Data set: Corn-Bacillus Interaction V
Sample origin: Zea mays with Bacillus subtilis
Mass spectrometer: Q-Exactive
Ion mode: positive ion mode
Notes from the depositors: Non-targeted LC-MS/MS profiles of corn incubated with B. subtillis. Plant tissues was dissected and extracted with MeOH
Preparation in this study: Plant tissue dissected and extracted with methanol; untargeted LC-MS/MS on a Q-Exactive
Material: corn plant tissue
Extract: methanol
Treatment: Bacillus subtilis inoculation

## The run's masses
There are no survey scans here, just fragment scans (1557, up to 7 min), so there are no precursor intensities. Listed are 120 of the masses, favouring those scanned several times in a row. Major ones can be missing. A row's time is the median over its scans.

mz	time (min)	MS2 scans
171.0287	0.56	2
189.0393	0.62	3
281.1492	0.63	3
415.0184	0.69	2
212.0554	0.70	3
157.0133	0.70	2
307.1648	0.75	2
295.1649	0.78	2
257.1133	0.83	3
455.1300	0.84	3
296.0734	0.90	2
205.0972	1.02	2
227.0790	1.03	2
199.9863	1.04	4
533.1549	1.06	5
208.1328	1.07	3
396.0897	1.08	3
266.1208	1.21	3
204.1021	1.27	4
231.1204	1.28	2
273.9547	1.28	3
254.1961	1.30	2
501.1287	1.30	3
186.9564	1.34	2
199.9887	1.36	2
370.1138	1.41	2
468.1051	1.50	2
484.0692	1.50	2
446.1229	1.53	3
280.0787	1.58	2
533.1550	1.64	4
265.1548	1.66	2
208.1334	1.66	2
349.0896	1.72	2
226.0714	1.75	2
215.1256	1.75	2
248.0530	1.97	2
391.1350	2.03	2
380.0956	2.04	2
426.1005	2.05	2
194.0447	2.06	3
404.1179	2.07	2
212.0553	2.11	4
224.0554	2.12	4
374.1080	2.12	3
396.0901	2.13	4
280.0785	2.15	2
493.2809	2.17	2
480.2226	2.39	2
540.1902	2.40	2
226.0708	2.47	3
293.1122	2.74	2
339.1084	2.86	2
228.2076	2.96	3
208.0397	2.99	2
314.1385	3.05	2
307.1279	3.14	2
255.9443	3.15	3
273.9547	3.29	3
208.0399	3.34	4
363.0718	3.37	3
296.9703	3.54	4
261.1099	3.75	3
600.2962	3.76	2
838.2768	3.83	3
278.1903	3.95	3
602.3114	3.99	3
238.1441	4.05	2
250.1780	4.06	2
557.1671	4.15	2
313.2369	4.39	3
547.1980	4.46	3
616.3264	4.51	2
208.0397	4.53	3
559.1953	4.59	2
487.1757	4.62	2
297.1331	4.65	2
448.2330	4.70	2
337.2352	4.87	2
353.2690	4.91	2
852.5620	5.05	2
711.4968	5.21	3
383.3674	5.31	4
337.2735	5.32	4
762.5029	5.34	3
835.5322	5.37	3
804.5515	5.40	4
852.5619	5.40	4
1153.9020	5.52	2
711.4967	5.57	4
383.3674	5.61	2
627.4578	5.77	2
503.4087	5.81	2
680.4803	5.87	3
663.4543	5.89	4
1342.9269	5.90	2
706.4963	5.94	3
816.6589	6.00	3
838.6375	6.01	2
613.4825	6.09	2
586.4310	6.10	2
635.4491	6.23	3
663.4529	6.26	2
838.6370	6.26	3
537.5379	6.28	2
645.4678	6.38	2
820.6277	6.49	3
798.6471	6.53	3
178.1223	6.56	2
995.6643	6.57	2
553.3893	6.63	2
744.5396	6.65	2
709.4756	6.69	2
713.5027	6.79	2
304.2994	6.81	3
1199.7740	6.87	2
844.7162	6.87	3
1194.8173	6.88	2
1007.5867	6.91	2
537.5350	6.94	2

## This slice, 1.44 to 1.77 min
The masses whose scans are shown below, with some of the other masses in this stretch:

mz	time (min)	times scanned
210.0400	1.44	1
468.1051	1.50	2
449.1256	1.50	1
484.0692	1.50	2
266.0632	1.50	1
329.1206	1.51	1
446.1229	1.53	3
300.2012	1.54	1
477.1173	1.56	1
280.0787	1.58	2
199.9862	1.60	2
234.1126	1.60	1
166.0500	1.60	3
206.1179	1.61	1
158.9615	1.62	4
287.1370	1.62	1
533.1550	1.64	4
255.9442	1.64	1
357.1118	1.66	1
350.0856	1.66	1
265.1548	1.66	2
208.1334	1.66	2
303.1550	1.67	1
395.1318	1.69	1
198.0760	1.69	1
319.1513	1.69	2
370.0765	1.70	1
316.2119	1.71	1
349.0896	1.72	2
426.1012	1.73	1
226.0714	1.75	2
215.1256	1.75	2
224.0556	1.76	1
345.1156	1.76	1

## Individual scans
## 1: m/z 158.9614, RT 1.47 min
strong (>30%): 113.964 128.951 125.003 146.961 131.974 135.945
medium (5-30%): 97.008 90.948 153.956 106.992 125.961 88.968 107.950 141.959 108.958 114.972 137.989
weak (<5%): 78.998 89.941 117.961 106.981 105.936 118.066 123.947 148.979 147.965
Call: Likely salt cluster ion. (p = 0.80)

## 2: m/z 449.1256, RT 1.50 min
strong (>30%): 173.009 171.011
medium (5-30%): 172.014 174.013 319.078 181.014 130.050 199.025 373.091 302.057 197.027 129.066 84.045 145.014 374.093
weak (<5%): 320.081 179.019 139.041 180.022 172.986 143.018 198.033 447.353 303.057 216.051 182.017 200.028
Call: By mass alone: 145.014 C5H5O5+, 130.050 C5H8NO3+, 129.066 C5H9N2O2+. No confident formula. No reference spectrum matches.

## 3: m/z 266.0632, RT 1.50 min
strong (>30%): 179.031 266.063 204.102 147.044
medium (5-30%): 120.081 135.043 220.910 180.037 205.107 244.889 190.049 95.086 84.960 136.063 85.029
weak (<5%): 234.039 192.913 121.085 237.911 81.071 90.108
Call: By mass alone: 85.029 C4H5O2+. No confident formula. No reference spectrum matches.

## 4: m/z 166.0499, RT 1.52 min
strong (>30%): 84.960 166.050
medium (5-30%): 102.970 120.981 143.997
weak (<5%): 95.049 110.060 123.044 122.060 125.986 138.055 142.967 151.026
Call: Likely calcium adduct ion: CaC2H12N3O3+. (p = 0.59)

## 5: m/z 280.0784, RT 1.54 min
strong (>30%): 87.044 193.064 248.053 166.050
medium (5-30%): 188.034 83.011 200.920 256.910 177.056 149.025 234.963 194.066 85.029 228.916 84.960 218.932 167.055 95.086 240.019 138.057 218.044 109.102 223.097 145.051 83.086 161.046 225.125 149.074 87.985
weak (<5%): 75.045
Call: Mass differences fit CH4O to 248.053. By mass alone: 87.044 C4H7O2+, 83.086 C6H11+. No confident formula. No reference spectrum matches.

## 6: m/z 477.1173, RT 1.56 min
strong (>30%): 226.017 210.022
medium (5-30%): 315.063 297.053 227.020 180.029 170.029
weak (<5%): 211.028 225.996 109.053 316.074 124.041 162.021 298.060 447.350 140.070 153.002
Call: Likely formula C18H24N2O11S ([M+H]+, ion C18H25N2O11S+). (p = 0.74).
Fragment ions: 170.029 = C3H8NO7+; 180.029 = C8H6NO4+; 210.022 = C9H8NO3S+; 226.017 = C9H8NO4S+; 297.053 = C12H13N2O5S+; 315.063 = C12H15N2O6S+

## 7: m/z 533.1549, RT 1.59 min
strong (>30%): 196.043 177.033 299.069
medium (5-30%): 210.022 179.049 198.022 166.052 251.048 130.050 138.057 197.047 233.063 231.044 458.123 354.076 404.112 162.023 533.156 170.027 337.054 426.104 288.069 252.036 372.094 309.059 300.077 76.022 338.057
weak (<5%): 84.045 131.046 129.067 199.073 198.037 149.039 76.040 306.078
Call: Likely formula C20H28N4O11S ([M+H]+, ion C20H29N4O11S+). (p = 0.80). Likely class: Carboxylic acids and derivatives.
Fragment ions: 76.022 = C2H6NS+; 84.045 = C4H6NO+; 129.067 = C5H9N2O2+; 130.050 = C5H8NO3+; 131.046 = C4H7N2O3+; 162.023 = C5H8NO3S+; 170.027 = C7H8NO2S+; 196.043 = C9H10NO2S+; 198.022 = C8H8NO3S+; 210.022 = C9H8NO3S+; 233.063 = C13H13O2S+; 252.036 = C7H10NO9+; 288.069 = C15H14NO3S+; 299.069 = C12H15N2O5S+; 354.076 = C14H16N3O6S+; 404.112 = C15H22N3O8S+; 426.104 = C18H20NO11+; 458.123 = C18H24N3O9S+; 533.156 = C20H29N4O11S+ precursor

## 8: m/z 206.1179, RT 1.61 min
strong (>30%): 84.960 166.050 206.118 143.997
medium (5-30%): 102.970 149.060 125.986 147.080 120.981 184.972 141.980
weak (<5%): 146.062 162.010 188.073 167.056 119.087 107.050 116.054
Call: Likely calcium adduct ion: CaC6H20N3O2+. (p = 0.64)

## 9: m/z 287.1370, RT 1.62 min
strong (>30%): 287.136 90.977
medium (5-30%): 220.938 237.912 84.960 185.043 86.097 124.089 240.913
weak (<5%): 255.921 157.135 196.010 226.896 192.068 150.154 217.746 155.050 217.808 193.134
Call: Ion formula probably C14H20N2NaO3+. A better scan would help confirm this. Some main peaks are unassigned, so the spectrum may be mixed.

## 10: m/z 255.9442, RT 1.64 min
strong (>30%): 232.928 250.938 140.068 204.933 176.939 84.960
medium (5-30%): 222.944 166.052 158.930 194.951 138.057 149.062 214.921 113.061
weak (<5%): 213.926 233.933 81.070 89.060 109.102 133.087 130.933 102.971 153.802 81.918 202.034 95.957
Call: Likely inorganic or metal-containing ion. (p = 0.80)

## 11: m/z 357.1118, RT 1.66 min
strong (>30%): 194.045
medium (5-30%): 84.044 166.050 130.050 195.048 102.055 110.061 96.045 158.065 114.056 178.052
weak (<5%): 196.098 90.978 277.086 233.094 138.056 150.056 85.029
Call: By mass alone: 130.050 C5H8NO3+, 110.061 C6H8NO+, 102.055 C4H8NO2+, 84.044 C4H6NO+. No confident formula. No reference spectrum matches.

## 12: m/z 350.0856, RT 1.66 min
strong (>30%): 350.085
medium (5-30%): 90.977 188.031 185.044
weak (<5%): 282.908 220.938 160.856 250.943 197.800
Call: Composition C14H17NNaO8+; not identified further. A better scan would help confirm this.

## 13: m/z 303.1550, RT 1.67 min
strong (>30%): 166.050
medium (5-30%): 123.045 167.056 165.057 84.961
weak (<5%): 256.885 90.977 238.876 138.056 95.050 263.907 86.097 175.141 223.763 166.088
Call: Likely formula C13H19NO6 ([M+NH4]+, ion C13H23N2O6+). A better scan would help confirm this. (p = 0.71).
Fragment ions: 165.057 = C12H7N+•; 166.050 = C8H8NO3+

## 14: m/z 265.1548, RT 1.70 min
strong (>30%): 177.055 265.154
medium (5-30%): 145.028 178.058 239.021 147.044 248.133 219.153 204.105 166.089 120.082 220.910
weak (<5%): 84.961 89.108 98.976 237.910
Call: Likely formula C14H20N2O3 ([M+H]+, ion C14H21N2O3+). A better scan would help confirm this. (p = 0.86).
Fragment ions: 89.108 = C4H13N2+; 145.028 = C9H5O2+; 147.044 = C9H7O2+; 177.055 = C10H9O3+; 265.154 = C14H21N2O3+ precursor
Candidates for C14H20N2O3 [M+H]+, with the chance of each: Feruloylputrescine, COc1cc(C=CC(=O)NCCCCN)ccc1O 0.38; COc1ccc(C=CC(=O)NCCCCN)cc1O 0.08; something else 0.54

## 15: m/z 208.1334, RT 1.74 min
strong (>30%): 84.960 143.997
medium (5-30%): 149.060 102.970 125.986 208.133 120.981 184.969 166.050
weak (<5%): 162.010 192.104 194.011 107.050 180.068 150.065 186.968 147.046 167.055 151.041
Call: Ion formula probably C12H18NO2+. Some main peaks are unassigned, so the spectrum may be mixed.

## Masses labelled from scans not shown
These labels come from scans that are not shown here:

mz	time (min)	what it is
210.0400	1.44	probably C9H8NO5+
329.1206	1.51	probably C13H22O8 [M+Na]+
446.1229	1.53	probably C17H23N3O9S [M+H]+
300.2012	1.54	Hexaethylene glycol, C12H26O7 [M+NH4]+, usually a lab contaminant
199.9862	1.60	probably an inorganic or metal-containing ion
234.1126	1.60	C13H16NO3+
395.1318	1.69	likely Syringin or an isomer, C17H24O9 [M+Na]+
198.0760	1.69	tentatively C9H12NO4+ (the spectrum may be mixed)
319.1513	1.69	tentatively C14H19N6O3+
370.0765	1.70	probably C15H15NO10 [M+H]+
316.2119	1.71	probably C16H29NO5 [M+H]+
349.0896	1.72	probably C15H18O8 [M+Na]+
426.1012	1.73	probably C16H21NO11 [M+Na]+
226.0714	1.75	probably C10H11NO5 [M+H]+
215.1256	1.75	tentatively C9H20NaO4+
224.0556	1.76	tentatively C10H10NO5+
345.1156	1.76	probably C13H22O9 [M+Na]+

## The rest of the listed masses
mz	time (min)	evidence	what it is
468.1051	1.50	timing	probably [M+Na]+ of the molecule that gives 446.1229 (C17H23N3O9S)
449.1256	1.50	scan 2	unlabelled
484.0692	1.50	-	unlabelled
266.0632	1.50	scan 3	unlabelled
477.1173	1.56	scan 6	probably C18H24N2O11S [M+H]+
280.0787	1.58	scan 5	unlabelled
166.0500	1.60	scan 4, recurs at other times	probably a calcium adduct ion (perhaps background, or a peak's tail)
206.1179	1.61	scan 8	probably a calcium adduct ion
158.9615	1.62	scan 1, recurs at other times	probably a salt cluster ion (perhaps background, or a peak's tail)
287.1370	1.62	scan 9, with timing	probably [M+Na]+ of the molecule that gives 265.1548 (C14H20N2O3)
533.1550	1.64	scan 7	probably C20H28N4O11S [M+H]+
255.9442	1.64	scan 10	probably an inorganic or metal-containing ion
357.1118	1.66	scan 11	unlabelled
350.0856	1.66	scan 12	probably C14H17NNaO8+
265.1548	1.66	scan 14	probably C14H20N2O3 [M+H]+
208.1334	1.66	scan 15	tentatively C12H18NO2+ (the spectrum may be mixed)
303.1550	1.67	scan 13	probably C13H19NO6 [M+NH4]+

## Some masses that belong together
- At 1.53 min, 2 masses probably come from one molecule, C17H23N3O9S: 446.1229 [M+H]+ and 468.1051 [M+Na]+.
- At 1.66 min, 2 masses probably come from one molecule, C14H20N2O3: 265.1548 [M+H]+ and 287.1370 [M+Na]+.